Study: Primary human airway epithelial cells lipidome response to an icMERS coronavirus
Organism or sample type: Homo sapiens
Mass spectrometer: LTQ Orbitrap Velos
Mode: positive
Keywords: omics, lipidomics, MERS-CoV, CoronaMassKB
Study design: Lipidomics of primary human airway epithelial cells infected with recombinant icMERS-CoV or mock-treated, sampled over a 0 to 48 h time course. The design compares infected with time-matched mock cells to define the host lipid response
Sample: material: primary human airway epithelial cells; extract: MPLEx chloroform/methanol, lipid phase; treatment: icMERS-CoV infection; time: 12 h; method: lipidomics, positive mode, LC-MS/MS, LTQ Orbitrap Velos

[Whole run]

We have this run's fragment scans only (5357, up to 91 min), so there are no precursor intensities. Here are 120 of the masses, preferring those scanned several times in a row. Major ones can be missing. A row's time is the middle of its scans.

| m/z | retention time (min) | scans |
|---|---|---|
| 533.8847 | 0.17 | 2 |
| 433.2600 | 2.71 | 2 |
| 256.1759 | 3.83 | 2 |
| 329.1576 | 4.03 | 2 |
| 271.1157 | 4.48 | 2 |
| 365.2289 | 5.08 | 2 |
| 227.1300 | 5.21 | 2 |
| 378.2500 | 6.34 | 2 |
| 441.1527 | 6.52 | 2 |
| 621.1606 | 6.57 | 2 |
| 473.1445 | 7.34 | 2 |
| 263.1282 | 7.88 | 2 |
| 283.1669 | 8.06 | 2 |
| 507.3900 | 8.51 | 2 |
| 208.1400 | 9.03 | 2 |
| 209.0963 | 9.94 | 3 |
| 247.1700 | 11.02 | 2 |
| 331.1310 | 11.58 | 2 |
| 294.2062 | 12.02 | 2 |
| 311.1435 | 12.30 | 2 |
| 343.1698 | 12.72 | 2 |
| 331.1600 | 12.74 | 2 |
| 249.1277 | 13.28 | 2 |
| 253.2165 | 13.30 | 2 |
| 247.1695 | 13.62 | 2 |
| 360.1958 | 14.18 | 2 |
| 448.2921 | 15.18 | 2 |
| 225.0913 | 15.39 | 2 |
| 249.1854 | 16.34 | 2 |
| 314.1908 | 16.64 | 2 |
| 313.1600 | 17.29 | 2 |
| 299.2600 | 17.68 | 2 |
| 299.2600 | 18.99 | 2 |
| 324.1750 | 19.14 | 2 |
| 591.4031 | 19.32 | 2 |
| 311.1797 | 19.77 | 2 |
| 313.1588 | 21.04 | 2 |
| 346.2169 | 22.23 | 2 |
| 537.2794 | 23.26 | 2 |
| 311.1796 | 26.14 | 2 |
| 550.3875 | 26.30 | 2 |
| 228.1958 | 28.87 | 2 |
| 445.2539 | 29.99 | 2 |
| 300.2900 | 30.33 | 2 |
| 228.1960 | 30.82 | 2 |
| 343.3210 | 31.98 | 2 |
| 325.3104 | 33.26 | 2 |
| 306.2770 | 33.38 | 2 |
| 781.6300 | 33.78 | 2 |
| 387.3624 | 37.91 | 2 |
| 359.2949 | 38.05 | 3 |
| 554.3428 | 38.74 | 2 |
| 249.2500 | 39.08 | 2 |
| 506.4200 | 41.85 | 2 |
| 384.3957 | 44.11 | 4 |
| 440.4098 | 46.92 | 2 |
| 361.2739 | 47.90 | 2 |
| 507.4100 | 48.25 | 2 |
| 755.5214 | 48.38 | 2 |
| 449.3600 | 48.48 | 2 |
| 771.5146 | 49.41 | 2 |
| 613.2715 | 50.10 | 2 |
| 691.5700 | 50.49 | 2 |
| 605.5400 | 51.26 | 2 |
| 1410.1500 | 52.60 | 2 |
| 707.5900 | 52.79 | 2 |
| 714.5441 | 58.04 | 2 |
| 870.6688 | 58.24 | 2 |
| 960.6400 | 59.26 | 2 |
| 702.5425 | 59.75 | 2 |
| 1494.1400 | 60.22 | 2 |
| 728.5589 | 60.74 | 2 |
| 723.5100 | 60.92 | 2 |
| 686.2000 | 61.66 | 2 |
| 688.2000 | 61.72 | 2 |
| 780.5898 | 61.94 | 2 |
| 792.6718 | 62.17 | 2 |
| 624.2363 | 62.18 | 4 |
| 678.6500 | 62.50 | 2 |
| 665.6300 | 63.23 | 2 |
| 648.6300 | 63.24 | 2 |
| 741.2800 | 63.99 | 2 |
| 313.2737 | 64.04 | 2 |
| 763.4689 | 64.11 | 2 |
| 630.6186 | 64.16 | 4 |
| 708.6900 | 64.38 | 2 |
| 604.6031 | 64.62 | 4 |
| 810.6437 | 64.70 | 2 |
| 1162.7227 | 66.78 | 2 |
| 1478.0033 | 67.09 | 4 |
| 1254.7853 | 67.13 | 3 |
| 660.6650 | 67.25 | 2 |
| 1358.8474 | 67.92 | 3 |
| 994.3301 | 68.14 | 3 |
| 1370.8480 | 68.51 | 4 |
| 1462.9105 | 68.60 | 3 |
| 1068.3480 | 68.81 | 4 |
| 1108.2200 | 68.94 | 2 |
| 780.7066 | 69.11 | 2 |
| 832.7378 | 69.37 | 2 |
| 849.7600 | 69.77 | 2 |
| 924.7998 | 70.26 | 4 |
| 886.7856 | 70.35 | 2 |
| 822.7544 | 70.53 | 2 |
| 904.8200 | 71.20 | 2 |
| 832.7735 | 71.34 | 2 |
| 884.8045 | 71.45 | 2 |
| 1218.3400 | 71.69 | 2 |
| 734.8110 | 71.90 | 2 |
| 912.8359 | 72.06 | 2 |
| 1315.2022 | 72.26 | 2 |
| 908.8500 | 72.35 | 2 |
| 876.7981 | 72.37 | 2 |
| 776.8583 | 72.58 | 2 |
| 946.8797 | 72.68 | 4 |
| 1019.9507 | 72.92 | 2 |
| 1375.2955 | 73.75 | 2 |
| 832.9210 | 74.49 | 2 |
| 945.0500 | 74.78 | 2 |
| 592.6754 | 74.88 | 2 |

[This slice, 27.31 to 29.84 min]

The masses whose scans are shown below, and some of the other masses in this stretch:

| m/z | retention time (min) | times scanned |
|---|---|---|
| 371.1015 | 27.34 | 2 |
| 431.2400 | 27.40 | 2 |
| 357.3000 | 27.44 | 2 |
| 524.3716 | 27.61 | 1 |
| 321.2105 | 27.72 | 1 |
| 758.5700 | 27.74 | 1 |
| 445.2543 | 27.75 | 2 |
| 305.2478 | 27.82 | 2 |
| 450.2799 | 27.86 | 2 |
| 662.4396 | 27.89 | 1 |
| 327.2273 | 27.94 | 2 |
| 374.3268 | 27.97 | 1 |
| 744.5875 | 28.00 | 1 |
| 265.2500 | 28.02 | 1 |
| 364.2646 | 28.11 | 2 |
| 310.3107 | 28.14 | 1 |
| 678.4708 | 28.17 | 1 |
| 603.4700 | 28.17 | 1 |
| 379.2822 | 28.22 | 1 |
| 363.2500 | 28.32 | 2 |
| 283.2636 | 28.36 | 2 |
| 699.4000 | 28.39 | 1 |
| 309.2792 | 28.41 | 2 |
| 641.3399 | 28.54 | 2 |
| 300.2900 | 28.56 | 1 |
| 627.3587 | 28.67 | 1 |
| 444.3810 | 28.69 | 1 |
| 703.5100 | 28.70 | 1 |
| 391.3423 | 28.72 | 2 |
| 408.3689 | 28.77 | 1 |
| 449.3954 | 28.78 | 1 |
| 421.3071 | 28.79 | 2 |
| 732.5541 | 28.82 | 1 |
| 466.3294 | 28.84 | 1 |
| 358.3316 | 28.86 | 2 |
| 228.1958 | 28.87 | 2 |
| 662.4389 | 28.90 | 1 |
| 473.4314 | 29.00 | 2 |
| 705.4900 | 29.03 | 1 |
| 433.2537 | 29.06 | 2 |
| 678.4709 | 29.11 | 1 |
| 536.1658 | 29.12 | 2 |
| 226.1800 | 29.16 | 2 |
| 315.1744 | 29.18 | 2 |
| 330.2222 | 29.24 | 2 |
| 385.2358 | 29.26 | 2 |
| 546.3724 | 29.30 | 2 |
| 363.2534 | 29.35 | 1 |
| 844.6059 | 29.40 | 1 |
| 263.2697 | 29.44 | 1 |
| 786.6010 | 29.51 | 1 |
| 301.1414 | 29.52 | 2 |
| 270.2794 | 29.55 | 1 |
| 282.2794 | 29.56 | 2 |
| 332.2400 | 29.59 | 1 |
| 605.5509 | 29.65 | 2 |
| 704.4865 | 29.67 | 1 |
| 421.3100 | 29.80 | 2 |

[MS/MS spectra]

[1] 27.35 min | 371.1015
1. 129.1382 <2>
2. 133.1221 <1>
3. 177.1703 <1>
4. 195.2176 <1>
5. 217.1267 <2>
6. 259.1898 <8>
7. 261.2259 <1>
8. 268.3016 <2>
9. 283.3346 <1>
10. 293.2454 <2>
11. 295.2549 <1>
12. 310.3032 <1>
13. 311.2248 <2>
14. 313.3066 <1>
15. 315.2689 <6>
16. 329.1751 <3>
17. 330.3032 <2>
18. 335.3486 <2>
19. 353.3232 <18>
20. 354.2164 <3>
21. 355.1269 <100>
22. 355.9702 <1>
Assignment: Likely siloxane background ion. A better scan would help confirm this. Confidence 0.93.

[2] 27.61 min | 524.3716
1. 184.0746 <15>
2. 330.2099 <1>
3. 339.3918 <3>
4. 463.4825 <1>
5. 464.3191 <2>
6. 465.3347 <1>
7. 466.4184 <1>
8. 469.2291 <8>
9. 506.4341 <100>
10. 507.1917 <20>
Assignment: Ion formula probably C26H55NO7P+. Much of the strong signal is not assigned to this ion.

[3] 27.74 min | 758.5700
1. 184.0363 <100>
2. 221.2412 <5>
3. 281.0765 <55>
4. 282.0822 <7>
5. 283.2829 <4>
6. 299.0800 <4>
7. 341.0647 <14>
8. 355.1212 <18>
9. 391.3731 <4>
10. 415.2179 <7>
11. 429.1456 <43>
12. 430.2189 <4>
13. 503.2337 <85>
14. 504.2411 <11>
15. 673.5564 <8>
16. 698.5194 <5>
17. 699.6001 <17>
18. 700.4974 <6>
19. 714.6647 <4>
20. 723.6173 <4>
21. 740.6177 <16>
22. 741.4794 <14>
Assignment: Ion formula probably C42H81NO8P+.

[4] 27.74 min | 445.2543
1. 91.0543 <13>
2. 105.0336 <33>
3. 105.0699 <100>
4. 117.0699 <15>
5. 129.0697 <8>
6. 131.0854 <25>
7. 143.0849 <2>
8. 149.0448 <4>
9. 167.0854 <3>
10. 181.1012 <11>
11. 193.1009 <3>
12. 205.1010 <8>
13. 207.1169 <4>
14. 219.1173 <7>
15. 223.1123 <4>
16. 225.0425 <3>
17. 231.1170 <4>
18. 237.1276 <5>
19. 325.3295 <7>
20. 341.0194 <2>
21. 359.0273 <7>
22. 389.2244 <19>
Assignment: By mass alone: 131.0854 C10H11+, 129.0697 C10H9+, 117.0699 C9H9+, 105.0699 C8H9+, 91.0543 C7H7+. Formula candidates: C21H37N2O8+ 0.29. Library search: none.

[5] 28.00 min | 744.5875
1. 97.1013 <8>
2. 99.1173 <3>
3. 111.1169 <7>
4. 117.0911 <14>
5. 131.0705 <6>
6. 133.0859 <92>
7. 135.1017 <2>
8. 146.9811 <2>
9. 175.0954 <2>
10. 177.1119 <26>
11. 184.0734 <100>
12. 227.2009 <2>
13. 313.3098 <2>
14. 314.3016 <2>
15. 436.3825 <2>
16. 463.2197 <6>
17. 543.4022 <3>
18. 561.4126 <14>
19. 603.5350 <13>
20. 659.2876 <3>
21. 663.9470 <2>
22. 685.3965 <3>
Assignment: By mass alone: 131.0705 C6H11O3+, 111.1169 C8H15+, 97.1013 C7H13+. No confident formula. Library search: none.

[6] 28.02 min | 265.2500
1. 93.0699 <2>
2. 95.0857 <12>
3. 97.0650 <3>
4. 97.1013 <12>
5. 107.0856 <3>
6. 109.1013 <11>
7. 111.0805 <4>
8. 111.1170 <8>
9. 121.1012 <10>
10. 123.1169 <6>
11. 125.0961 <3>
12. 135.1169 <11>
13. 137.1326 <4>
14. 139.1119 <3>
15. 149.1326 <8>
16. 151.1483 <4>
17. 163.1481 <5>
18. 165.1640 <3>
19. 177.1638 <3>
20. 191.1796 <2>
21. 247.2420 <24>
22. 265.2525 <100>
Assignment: No confident formula. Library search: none.

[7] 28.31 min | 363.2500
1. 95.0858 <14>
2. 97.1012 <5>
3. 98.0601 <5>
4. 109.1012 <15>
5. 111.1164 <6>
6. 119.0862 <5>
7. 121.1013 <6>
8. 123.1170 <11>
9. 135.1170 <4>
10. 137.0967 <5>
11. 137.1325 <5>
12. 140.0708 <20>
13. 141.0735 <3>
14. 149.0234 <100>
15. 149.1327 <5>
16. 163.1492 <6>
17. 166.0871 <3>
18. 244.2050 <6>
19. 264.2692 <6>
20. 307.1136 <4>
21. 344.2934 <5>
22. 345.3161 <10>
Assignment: Ion formula probably C20H36NaO4+.

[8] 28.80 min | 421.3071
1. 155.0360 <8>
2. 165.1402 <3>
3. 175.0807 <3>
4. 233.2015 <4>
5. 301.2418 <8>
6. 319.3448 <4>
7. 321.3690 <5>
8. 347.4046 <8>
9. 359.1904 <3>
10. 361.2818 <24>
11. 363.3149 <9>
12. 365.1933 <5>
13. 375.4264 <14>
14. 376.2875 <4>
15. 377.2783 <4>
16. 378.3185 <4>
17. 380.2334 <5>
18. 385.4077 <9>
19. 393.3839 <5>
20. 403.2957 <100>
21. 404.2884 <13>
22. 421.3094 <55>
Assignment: Mass differences fit H2O to 403.2957. Formula candidates: C24H41N2O4+ 0.48. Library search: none.

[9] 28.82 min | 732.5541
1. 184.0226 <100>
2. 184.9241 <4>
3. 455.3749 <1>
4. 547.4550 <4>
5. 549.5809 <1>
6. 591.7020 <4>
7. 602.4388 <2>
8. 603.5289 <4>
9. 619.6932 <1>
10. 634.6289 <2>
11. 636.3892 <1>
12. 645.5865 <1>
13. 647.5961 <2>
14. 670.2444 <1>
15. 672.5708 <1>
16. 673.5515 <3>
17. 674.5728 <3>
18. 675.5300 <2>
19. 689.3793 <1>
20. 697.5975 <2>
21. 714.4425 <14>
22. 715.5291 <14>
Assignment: Mass differences fit NH3 to 715.5291. Formula candidates: C40H79NO8P+ 0.88. Top candidate: [M+H]+ of C40H78NO8P. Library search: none.

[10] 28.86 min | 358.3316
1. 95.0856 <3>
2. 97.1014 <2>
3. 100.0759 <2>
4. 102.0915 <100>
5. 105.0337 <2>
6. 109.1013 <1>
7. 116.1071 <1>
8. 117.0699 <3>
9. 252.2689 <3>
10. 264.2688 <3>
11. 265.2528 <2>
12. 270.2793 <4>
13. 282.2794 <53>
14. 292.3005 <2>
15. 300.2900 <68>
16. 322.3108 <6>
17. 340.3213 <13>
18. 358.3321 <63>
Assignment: C21H44NO3+; most likely C21H43NO3 as [M+H]+. No structure assigned. Confidence 0.73.
Candidates for C21H43NO3 [M+H]+, with the chance of each:
  CCCCCCCCCCCCCCC1OC(C)(C)OC1C(N)CO: 0.14
  CCCCCCCCCCCCCCC(O)C1OC(C)(C)OCC1N: 0.06
  other: 0.80
Assigned peaks:
  102.0915 C5H12NO+
  282.2794 C18H36NO+ (loss of C3H8O2)
  300.2900 C18H38NO2+ (loss of C3H6O)
  322.3108 C21H40NO+ (loss of 2 H2O)
  340.3213 C21H42NO2+ (loss of H2O)
  358.3321 C21H44NO3+ (precursor)

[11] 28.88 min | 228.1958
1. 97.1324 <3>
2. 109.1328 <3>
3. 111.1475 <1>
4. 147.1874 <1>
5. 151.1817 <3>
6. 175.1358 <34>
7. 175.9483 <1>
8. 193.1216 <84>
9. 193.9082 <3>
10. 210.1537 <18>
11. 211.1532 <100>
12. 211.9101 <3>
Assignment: Ion formula probably C13H26NO2+. This ion alone may not settle the call. Much of the strong signal is not assigned to this ion.

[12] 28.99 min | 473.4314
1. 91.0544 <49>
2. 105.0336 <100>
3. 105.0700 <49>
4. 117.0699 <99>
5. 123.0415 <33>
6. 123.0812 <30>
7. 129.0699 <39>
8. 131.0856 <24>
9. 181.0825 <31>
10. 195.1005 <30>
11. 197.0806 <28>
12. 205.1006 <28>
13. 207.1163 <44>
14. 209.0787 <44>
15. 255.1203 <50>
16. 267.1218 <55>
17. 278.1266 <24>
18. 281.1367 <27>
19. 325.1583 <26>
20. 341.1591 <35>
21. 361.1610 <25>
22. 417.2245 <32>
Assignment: By mass alone: 131.0856 C10H11+, 129.0699 C10H9+, 123.0812 C8H11O+, 117.0699 C9H9+, 105.0700 C8H9+, 91.0544 C7H7+. No confident formula. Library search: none.

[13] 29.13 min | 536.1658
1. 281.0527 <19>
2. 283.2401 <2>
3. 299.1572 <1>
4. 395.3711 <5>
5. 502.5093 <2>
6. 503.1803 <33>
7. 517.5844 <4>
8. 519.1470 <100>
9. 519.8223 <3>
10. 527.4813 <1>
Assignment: Likely siloxane background ion. A better scan would help confirm this. Confidence 0.93.

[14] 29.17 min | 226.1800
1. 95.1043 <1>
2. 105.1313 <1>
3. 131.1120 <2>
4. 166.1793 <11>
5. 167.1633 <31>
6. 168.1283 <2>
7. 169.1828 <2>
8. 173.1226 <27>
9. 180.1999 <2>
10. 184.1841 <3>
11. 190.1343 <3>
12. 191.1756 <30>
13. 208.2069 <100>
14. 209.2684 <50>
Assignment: Composition C13H24NO2+; not identified further. A better scan would help confirm this. Much of the strong signal is not assigned to this ion.

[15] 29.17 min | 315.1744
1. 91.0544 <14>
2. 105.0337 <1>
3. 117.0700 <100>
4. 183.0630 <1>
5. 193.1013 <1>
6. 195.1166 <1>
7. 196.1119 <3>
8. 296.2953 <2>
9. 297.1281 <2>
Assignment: Ion formula probably C23H23O+. Confidence 0.78.
Assigned peaks:
  91.0544 C7H7+
  117.0700 C9H9+ (loss of C14H14O)

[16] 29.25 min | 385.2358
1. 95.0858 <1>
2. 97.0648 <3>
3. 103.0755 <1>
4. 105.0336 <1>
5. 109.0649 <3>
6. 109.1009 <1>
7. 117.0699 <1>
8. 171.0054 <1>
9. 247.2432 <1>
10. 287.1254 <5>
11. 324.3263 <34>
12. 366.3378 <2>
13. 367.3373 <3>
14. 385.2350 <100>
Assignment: C22H34NaO4+; most likely C22H34O4 as [M+Na]+. No structure assigned.

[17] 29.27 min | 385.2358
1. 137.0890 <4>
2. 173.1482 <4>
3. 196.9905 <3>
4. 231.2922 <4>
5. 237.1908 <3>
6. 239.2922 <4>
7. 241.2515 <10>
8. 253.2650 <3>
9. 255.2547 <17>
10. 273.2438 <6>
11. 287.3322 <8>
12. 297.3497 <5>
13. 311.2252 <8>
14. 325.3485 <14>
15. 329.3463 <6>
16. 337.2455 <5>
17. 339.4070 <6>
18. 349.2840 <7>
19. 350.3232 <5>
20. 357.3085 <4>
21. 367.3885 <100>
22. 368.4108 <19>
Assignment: Composition C22H34NaO4+; not identified further. A better scan would help confirm this.

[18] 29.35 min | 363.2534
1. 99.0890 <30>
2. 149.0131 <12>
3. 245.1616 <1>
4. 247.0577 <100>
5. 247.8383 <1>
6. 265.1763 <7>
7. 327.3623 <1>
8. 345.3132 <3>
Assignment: Composition C22H35O4+; not identified further. A better scan would help confirm this. Much of the strong signal is not assigned to this ion.

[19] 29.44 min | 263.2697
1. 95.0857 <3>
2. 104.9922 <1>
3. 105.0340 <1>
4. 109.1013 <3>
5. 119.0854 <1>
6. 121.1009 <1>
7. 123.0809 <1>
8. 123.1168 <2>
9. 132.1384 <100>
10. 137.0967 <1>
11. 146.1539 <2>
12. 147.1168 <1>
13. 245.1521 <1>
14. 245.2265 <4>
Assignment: Ion formula probably C14H35N2O2+. Confidence 0.74.
Assigned peaks:
  132.1384 C7H18NO+ (loss of C7H17NO)

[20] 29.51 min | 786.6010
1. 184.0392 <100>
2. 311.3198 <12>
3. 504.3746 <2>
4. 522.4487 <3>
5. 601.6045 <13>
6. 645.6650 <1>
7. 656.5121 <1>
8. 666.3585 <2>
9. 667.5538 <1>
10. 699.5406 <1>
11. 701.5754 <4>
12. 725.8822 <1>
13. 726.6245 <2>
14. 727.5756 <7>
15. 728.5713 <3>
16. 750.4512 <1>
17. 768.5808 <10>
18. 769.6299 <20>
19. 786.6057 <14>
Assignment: Ion formula probably C44H85NO8P+. Confidence 0.76. Likely class: Glycerophospholipids.
Assigned peaks:
  184.0392 C11H6NO2+
  786.6057 C44H85NO8P+ (precursor)

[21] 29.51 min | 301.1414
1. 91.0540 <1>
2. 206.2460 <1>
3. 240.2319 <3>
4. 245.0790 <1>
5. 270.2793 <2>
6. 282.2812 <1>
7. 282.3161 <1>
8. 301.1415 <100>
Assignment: Composition C16H22NaO4+; not identified further. This ion alone may not settle the call.

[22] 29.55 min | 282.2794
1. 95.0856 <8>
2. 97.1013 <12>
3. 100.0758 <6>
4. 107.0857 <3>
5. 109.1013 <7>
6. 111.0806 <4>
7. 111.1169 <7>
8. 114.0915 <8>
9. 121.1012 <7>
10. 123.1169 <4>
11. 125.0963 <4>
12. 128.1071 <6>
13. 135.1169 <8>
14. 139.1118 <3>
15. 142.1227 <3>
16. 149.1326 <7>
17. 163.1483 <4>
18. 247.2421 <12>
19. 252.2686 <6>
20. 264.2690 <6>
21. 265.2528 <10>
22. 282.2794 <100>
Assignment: Composition C18H36NO+; not identified further. Confidence 0.99. Likely class: Fatty Acyls.
Assigned peaks:
  95.0856 C7H11+ (loss of C11H25NO)
  97.1013 C7H13+ (loss of C11H23NO)
  100.0758 C5H10NO+ (loss of C13H26)
  107.0857 C8H11+
  109.1013 C8H13+ (loss of C10H23NO)
  111.0806 C7H11O+ (loss of C11H25N)
  111.1169 C8H15+ (loss of C10H21NO)
  114.0915 C6H12NO+ (loss of C12H24)
  121.1012 C9H13+
  123.1169 C9H15+ (loss of C9H21NO)
  125.0963 C8H13O+ (loss of C10H23N)
  128.1071 C7H14NO+ (loss of C11H22)
  135.1169 C10H15+
  139.1118 C9H15O+ (loss of C9H21N)
  142.1227 C8H16NO+ (loss of C10H20)
  149.1326 C11H17+
  247.2421 C18H31+ (loss of H2O + NH3)
  252.2686 C17H34N+ (loss of CH2O)
  264.2690 C18H34N+ (loss of H2O)
  265.2528 C18H33O+ (loss of NH3)
  282.2794 C18H36NO+ (precursor)

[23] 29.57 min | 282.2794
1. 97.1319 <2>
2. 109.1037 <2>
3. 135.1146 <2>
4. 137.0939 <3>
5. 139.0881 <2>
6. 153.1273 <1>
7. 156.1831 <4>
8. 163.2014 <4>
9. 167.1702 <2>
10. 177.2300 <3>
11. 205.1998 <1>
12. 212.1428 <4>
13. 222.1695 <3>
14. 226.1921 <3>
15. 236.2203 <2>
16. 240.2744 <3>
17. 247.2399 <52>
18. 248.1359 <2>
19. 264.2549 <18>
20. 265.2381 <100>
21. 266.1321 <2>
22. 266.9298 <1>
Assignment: Ion formula probably C18H36NO+.

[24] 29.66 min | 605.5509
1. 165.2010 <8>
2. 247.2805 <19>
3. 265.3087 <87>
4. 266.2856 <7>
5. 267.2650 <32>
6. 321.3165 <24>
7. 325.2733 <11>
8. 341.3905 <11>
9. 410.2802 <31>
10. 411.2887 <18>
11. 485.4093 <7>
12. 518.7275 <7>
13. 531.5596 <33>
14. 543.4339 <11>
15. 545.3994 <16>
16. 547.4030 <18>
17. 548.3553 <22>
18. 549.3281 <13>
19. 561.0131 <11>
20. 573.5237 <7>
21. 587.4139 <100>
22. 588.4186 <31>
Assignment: Ion formula probably C39H73O4+.

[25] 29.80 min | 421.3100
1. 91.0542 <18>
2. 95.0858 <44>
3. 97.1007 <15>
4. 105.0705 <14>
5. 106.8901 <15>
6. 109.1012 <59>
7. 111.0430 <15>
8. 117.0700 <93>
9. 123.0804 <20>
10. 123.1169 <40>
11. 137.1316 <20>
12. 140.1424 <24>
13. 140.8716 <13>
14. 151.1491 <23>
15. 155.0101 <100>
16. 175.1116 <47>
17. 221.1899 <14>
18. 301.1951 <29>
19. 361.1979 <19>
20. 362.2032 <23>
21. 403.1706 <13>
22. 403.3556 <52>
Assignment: By mass alone: 151.1491 C11H19+, 123.1169 C9H15+, 117.0700 C9H9+, 109.1012 C8H13+, 105.0705 C8H9+, 97.1007 C7H13+, 95.0858 C7H11+, 91.0542 C7H7+. No confident formula. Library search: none.

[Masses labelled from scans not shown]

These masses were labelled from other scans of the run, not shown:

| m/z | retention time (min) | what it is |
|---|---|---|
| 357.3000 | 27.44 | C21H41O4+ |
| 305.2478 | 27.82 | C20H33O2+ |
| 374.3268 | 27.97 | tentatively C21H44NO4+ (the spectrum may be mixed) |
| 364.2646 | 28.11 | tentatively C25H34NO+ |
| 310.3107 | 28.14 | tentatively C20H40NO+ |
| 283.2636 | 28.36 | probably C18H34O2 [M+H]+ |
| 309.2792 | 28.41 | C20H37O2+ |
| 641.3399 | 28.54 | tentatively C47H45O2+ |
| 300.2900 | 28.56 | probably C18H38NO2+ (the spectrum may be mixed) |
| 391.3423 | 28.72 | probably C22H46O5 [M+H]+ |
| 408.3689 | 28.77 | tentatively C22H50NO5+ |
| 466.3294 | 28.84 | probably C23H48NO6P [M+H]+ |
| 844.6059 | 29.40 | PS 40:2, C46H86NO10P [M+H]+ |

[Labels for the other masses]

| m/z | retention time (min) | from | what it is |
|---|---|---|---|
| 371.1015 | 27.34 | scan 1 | probably a siloxane background ion |
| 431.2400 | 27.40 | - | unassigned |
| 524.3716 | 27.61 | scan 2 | tentatively C26H55NO7P+ (the spectrum may be mixed) |
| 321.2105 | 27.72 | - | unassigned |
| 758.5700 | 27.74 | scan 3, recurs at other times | tentatively C42H81NO8P+ (perhaps background, or a peak's tail) |
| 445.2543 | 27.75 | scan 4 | unassigned |
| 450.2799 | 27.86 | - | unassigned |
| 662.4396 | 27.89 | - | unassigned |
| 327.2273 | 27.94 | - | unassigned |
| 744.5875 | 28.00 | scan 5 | unassigned |
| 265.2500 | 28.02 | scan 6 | unassigned |
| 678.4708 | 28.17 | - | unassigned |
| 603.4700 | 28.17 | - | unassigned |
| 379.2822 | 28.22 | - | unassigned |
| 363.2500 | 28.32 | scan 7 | tentatively C20H36NaO4+ |
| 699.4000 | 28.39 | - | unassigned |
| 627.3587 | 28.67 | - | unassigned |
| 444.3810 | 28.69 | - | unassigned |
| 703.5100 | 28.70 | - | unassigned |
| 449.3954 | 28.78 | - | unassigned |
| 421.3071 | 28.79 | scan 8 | unassigned |
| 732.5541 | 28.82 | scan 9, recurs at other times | unassigned (perhaps background, or a peak's tail) |
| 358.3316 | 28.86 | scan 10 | probably C21H43NO3 [M+H]+ |
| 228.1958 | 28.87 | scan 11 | tentatively C13H26NO2+ (the spectrum may be mixed) |
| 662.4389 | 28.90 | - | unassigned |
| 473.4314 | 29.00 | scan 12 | unassigned |
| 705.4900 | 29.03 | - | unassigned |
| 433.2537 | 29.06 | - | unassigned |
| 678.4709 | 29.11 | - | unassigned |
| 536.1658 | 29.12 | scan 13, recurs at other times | probably a siloxane background ion (perhaps background, or a peak's tail) |
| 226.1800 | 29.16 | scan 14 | probably C13H24NO2+ (the spectrum may be mixed) |
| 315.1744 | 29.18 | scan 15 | tentatively C23H23O+ |
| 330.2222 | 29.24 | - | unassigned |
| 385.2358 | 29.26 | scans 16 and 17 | probably C22H34O4 [M+Na]+ |
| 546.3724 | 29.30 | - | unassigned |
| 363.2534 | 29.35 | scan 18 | probably C22H35O4+ (the spectrum may be mixed) |
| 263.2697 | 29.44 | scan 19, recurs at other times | tentatively C14H35N2O2+ (perhaps background, or a peak's tail) |
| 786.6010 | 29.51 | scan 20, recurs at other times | tentatively C44H85NO8P+ (perhaps background, or a peak's tail) |
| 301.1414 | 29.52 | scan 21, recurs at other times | probably C16H22NaO4+ (perhaps background, or a peak's tail) |
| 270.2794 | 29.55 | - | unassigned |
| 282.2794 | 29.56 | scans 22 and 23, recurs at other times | C18H36NO+ (perhaps background, or a peak's tail) |
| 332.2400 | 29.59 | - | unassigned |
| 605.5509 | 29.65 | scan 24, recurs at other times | tentatively C39H73O4+ (perhaps background, or a peak's tail) |
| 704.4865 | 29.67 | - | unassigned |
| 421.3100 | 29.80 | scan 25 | unassigned |